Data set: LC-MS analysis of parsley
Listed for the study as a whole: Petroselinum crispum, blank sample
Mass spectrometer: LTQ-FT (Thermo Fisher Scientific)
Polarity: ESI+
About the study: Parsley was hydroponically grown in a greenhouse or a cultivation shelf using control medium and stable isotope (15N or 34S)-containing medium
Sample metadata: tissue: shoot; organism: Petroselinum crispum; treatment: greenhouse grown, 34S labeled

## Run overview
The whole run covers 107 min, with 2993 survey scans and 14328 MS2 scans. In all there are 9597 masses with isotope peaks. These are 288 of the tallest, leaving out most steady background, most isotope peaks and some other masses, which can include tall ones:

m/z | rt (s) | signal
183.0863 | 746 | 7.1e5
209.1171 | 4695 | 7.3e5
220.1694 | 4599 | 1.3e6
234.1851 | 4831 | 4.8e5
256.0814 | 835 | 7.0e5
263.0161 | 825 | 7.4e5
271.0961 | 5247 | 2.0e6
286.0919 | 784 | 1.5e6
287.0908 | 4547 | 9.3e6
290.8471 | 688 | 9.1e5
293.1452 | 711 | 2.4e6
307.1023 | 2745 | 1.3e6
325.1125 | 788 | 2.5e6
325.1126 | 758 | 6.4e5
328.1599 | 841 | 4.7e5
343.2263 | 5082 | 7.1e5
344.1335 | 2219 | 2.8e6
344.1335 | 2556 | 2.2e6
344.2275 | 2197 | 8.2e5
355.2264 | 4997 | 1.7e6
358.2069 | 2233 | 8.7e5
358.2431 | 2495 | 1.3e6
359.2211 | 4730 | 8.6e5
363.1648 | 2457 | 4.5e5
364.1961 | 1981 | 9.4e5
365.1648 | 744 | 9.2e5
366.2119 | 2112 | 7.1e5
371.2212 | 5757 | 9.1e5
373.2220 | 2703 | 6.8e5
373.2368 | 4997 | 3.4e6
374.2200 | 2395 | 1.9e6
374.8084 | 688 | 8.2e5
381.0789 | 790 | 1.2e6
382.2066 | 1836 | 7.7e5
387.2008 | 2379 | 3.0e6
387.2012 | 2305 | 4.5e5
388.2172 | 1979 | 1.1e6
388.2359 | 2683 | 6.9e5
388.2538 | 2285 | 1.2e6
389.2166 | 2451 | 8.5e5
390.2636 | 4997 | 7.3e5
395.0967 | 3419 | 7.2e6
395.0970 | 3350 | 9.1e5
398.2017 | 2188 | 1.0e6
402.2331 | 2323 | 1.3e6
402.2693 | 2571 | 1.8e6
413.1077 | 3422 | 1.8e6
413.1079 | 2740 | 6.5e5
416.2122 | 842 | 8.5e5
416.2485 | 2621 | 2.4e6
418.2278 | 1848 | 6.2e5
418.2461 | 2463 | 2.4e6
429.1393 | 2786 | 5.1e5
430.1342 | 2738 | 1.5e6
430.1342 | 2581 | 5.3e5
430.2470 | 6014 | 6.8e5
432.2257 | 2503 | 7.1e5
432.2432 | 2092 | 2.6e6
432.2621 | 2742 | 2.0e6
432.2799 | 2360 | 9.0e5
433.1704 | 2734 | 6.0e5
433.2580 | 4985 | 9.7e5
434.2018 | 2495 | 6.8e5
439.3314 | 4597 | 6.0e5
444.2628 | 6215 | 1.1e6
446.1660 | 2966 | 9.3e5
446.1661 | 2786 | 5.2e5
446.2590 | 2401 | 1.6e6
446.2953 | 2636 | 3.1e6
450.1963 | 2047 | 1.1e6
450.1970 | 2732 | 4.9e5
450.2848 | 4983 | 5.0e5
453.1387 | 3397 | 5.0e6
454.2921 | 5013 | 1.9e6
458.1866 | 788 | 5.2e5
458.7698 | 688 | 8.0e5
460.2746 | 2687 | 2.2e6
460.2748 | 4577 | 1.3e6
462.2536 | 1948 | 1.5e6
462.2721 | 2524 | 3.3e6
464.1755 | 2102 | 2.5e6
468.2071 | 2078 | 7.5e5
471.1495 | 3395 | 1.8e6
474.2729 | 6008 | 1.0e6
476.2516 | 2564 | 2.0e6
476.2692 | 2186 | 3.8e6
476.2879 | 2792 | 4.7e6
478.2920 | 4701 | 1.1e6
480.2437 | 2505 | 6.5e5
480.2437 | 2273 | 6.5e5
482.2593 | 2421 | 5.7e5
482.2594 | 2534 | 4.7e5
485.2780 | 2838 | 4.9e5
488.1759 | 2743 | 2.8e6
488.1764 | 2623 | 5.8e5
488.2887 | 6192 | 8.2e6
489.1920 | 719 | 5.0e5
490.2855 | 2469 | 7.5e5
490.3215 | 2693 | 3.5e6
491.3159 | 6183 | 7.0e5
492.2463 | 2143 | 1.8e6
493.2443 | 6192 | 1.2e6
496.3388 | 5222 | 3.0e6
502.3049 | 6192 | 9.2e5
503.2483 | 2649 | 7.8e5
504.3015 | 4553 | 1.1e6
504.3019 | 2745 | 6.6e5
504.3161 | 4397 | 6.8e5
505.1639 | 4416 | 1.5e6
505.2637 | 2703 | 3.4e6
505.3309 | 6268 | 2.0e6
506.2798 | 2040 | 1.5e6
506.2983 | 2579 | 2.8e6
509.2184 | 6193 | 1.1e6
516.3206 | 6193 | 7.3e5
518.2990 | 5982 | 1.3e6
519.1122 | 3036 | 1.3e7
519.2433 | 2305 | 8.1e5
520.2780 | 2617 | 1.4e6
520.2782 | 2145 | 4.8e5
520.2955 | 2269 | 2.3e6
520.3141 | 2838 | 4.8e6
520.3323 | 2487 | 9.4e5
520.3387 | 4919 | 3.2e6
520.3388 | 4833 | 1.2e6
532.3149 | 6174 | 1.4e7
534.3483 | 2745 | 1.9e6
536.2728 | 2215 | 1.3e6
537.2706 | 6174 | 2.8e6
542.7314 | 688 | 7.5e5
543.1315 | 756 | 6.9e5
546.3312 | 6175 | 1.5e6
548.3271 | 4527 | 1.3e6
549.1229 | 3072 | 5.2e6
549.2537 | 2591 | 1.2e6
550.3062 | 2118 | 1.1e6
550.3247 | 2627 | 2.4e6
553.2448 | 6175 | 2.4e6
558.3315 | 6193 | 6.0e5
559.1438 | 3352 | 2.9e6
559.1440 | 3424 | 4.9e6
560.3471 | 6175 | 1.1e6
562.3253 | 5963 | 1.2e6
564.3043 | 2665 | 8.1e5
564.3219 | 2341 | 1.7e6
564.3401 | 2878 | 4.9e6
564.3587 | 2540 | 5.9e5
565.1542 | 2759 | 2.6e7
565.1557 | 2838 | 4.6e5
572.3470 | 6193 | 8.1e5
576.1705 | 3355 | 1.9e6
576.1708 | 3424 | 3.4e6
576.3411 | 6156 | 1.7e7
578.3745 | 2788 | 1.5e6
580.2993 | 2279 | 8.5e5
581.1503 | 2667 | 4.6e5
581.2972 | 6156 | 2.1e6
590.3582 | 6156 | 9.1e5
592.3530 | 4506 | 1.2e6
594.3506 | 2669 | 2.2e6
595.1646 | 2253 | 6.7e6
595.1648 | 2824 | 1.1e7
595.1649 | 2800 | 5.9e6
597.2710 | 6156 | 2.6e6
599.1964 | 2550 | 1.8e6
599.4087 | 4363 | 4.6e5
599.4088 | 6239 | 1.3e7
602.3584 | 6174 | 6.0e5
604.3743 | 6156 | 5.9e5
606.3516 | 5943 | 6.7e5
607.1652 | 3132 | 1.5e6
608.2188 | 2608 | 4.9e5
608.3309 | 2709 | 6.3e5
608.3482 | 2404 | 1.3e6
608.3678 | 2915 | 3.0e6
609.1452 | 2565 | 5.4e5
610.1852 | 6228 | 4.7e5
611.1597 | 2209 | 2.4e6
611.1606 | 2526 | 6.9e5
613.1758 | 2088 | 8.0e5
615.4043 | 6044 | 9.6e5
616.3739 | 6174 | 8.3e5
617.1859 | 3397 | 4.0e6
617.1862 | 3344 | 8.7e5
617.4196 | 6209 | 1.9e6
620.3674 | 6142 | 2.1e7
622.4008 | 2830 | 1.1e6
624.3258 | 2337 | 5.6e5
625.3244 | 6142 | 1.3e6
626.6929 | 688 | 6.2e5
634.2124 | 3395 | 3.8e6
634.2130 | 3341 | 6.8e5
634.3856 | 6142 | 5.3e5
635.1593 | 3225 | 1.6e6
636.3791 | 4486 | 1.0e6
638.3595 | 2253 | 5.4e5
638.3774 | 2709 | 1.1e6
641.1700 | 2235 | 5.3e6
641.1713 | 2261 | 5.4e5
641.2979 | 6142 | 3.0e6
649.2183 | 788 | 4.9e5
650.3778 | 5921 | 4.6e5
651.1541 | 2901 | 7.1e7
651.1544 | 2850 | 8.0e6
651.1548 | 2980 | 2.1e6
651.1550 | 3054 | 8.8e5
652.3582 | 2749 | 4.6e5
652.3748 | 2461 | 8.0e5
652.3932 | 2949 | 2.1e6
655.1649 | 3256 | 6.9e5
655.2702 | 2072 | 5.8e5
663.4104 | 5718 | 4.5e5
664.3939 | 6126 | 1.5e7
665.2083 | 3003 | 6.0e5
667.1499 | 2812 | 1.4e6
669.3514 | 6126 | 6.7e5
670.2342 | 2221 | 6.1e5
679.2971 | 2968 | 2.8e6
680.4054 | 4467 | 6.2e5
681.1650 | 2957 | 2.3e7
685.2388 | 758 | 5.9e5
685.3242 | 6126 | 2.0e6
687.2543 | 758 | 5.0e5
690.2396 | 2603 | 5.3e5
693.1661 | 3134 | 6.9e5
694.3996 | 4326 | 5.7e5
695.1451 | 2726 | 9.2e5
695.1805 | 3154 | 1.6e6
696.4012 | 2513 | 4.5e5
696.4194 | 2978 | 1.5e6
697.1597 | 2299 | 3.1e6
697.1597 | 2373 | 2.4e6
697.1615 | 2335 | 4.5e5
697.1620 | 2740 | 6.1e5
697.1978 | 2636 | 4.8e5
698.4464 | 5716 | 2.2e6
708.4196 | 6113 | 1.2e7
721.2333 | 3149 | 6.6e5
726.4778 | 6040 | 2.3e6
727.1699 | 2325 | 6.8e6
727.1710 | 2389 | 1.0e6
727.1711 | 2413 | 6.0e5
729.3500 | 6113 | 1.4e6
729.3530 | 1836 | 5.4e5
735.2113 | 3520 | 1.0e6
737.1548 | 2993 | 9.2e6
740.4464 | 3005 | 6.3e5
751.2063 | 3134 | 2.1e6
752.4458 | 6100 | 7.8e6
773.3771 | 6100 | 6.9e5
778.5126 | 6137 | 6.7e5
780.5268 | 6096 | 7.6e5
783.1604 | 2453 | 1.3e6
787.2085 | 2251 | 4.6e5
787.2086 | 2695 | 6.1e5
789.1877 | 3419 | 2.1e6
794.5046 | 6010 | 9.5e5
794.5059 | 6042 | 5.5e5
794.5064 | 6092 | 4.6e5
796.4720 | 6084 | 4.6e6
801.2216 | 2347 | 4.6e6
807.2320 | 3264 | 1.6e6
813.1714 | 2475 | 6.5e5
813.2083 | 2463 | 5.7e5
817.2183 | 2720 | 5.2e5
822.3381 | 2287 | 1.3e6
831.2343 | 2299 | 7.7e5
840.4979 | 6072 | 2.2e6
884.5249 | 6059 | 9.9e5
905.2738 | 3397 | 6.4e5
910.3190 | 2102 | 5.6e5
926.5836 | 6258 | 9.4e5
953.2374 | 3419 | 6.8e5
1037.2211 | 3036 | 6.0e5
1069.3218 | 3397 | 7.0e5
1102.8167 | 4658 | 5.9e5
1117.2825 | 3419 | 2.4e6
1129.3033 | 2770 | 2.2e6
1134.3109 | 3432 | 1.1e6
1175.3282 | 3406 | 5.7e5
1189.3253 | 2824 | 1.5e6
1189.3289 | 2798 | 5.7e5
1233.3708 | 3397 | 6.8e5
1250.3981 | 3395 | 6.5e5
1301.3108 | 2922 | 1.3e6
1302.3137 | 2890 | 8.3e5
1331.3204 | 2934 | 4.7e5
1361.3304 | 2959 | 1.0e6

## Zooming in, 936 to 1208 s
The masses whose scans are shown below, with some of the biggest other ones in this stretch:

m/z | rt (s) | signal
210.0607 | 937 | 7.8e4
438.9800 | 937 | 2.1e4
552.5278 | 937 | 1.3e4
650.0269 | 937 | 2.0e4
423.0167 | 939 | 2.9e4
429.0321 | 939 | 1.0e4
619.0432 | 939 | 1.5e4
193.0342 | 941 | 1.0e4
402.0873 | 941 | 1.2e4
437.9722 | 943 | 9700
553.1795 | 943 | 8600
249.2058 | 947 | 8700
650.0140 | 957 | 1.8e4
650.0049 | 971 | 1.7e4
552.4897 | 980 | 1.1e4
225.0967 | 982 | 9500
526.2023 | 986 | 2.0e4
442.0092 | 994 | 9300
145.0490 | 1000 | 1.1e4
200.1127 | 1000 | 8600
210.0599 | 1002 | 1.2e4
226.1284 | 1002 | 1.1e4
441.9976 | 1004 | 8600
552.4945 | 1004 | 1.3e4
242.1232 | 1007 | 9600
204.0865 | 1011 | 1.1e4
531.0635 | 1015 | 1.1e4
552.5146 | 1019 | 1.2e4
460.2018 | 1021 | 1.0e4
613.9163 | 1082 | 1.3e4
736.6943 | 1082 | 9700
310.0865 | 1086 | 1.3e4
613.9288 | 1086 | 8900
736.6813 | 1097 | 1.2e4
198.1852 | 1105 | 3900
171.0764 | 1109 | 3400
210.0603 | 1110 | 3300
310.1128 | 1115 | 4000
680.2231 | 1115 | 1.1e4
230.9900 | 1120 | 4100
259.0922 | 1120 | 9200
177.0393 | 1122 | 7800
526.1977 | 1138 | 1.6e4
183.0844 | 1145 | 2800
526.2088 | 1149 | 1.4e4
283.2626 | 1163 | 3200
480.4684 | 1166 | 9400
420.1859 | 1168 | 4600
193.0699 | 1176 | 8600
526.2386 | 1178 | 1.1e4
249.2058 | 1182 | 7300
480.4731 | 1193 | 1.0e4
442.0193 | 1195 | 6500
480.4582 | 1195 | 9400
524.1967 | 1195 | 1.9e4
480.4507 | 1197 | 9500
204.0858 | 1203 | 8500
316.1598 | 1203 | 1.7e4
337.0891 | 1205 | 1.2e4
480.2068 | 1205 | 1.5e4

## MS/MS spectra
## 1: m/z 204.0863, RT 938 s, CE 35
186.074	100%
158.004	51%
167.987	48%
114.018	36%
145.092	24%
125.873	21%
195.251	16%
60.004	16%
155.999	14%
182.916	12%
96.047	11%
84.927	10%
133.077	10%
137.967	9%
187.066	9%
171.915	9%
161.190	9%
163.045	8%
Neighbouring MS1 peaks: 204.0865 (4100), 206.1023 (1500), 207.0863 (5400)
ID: Formula: undetermined. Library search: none.

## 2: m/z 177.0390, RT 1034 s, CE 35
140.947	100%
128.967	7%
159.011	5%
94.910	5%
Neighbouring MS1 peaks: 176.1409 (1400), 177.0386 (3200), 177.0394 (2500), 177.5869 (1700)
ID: Tentative composition C6H9O6+. Much of the strong signal is not assigned to this ion. The spectrum may be mixed.

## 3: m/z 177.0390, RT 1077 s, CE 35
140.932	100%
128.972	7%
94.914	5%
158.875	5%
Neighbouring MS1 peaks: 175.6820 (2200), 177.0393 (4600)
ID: Composition C6H9O6+; not identified further. A better scan would help confirm this. Much of the strong signal is not assigned to this ion.

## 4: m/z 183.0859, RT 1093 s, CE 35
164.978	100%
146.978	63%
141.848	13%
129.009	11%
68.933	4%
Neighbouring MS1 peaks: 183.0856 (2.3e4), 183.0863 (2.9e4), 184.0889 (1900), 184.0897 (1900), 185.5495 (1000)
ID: Tentative composition C6H15O6+. A better scan would help confirm this. Much of the strong signal is not assigned to this ion.

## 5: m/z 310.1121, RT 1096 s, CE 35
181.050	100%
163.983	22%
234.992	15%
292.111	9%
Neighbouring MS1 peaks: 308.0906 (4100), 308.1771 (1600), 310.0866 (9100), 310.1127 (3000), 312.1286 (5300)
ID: Formula: undetermined. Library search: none. The spectrum may be mixed.

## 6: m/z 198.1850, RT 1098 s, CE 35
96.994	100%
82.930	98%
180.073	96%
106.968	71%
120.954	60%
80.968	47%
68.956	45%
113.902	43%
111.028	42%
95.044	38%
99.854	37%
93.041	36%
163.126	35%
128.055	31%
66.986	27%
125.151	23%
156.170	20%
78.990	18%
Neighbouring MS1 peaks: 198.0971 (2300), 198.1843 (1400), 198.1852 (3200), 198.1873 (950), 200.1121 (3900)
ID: Tentative composition C12H24NO+. Much of the strong signal is not assigned to this ion. The spectrum may be mixed.

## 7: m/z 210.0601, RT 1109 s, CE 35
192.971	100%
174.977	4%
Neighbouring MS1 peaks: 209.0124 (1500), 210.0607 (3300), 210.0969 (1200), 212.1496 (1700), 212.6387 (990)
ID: Tentative composition C6H12NO7+. A better scan would help confirm this. Much of the strong signal is not assigned to this ion.

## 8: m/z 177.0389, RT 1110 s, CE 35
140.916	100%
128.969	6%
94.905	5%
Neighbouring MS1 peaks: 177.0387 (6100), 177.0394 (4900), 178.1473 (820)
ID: Composition C6H9O6+; not identified further. A better scan would help confirm this. Much of the strong signal is not assigned to this ion.

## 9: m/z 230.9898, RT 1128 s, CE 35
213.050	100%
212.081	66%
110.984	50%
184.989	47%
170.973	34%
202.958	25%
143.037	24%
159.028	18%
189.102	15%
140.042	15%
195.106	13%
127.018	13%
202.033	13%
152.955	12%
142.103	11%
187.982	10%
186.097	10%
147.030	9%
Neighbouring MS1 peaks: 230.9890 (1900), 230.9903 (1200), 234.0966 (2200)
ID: Losses from the precursor: C2H4 to 202.958. Formula: undetermined. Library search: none.

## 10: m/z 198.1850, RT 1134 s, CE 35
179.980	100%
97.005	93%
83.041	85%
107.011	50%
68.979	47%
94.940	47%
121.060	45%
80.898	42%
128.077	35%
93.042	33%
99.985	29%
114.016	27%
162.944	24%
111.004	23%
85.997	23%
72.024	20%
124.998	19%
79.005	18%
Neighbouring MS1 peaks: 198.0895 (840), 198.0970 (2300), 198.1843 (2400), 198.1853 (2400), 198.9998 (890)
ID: Tentative composition C12H24NO+. Much of the strong signal is not assigned to this ion. The spectrum may be mixed.

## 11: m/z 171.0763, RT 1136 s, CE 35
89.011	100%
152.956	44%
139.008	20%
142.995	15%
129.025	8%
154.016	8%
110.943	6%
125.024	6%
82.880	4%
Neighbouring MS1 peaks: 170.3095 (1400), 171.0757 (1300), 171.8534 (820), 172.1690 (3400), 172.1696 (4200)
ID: Tentative composition C7H11N2O3+. The spectrum may be mixed.

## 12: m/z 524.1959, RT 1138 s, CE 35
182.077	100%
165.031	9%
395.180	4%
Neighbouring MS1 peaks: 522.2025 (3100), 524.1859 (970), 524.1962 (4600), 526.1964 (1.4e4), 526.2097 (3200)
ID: Formula: undetermined. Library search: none.

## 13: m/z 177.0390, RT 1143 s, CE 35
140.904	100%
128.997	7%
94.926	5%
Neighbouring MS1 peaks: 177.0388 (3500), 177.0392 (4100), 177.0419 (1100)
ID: Composition C6H9O6+; not identified further. A better scan would help confirm this. Much of the strong signal is not assigned to this ion. The spectrum may be mixed.

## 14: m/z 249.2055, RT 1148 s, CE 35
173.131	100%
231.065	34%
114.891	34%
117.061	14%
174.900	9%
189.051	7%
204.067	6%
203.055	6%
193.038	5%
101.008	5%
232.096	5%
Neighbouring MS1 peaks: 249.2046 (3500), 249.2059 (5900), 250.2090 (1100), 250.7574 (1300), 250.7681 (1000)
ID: Tentative composition C13H29O4+. A better scan would help confirm this. Much of the strong signal is not assigned to this ion.

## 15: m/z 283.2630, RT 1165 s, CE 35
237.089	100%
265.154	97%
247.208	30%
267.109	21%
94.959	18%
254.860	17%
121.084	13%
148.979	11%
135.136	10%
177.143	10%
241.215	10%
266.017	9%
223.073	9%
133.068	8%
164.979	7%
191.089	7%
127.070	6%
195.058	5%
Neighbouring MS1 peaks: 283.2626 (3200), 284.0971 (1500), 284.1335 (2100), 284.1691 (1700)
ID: Tentative composition C18H35O2+. Much of the strong signal is not assigned to this ion.

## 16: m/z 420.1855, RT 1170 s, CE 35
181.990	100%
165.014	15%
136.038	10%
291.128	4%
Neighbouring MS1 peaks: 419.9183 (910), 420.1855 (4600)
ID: Formula: undetermined. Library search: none.

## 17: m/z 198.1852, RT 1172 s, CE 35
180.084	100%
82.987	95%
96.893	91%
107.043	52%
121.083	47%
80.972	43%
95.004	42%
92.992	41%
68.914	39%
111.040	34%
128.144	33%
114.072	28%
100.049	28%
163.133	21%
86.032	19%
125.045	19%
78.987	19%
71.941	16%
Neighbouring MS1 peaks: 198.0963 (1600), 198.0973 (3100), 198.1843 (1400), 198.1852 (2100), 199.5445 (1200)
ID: Tentative composition C12H24NO+. Much of the strong signal is not assigned to this ion. The spectrum may be mixed.

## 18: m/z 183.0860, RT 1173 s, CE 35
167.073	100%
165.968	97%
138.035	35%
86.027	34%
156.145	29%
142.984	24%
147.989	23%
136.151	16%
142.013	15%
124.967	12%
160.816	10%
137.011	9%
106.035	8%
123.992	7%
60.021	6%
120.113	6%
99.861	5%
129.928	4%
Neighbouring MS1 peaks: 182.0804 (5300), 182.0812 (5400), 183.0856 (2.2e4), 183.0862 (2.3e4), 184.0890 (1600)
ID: Formula: undetermined. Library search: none. The spectrum may be mixed.

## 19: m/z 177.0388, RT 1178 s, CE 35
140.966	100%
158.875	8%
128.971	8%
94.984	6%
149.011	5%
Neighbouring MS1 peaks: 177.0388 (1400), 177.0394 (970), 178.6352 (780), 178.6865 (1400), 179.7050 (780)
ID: Reads as inorganic or metal-containing ion.

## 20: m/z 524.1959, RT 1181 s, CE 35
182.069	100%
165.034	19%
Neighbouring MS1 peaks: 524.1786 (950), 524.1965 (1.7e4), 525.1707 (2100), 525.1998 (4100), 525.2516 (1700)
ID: Formula: undetermined. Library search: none.

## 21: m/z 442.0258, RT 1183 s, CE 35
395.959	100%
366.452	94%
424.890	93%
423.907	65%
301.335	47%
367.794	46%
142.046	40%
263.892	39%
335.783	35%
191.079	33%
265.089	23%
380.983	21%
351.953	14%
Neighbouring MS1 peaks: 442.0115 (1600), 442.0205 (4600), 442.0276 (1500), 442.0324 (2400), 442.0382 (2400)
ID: Reads as inorganic or metal-containing ion. The spectrum may be mixed.

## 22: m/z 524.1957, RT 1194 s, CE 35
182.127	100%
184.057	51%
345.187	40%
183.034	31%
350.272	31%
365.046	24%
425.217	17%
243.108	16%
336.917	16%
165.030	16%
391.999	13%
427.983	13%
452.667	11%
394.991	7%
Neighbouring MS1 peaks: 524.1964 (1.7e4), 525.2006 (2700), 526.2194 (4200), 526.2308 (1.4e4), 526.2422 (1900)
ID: Formula: undetermined. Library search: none.

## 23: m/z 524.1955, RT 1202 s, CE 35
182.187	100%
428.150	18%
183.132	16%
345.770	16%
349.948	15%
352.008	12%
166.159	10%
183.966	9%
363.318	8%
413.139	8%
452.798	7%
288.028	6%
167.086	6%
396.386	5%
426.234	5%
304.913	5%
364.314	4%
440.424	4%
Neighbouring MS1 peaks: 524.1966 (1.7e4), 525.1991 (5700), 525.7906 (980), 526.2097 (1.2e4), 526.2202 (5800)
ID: Formula: undetermined. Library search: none.

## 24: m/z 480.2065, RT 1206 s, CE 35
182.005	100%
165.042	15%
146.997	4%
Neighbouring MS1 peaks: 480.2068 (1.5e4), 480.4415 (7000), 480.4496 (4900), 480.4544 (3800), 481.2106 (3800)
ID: Formula: undetermined. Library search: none. The spectrum may be mixed.

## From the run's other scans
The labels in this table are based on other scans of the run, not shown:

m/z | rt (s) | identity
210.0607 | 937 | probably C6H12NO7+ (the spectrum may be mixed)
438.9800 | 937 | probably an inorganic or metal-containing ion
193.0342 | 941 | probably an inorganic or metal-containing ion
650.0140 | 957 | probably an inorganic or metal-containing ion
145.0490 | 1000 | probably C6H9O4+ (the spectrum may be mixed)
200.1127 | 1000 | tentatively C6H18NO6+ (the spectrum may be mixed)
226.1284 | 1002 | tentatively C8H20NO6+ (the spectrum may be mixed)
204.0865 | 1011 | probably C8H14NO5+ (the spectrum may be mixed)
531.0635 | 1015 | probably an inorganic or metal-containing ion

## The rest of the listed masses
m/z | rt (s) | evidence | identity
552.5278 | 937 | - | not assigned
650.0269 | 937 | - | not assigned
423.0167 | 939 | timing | probably [2M+K]+ of the molecule that gives 210.0607 (C6H8O7)
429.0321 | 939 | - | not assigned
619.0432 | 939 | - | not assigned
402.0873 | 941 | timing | probably [2M+NH4]+ of the molecule that gives 210.0607 (C6H8O7)
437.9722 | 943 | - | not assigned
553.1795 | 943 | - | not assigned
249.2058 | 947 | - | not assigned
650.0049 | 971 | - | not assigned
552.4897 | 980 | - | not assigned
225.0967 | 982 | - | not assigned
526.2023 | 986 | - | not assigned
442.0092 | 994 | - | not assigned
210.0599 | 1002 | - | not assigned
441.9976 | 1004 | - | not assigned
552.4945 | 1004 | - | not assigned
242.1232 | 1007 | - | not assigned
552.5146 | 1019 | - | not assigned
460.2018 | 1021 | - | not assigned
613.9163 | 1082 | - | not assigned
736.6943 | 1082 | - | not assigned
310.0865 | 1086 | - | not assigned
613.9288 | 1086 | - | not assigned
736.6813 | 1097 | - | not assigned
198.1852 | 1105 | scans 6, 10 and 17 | tentatively C12H24NO+ (the spectrum may be mixed)
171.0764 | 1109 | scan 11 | tentatively C7H11N2O3+ (the spectrum may be mixed)
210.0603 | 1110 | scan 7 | tentatively C6H12NO7+ (the spectrum may be mixed)
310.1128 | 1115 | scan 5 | not assigned
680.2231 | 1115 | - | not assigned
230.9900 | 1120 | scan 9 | not assigned
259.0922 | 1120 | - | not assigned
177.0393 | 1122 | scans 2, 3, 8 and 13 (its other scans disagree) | tentatively C6H9O6+ (the spectrum may be mixed)
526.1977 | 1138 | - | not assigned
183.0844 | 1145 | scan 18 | not assigned
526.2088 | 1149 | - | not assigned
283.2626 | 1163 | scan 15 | tentatively C18H35O2+ (the spectrum may be mixed)
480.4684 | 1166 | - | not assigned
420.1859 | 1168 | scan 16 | not assigned
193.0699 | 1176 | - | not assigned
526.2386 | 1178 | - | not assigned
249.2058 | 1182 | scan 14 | tentatively C13H29O4+ (the spectrum may be mixed)
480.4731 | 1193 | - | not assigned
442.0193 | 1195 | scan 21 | probably an inorganic or metal-containing ion
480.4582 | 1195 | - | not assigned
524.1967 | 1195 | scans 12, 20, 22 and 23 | not assigned
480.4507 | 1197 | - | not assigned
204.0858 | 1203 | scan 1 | not assigned
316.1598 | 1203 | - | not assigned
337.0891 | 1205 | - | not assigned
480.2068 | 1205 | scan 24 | not assigned

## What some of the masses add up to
- At 937 s, 3 masses probably come from one molecule, C6H8O7: 210.0607 [M+NH4]+, 402.0873 [2M+NH4]+ and 423.0167 [2M+K]+.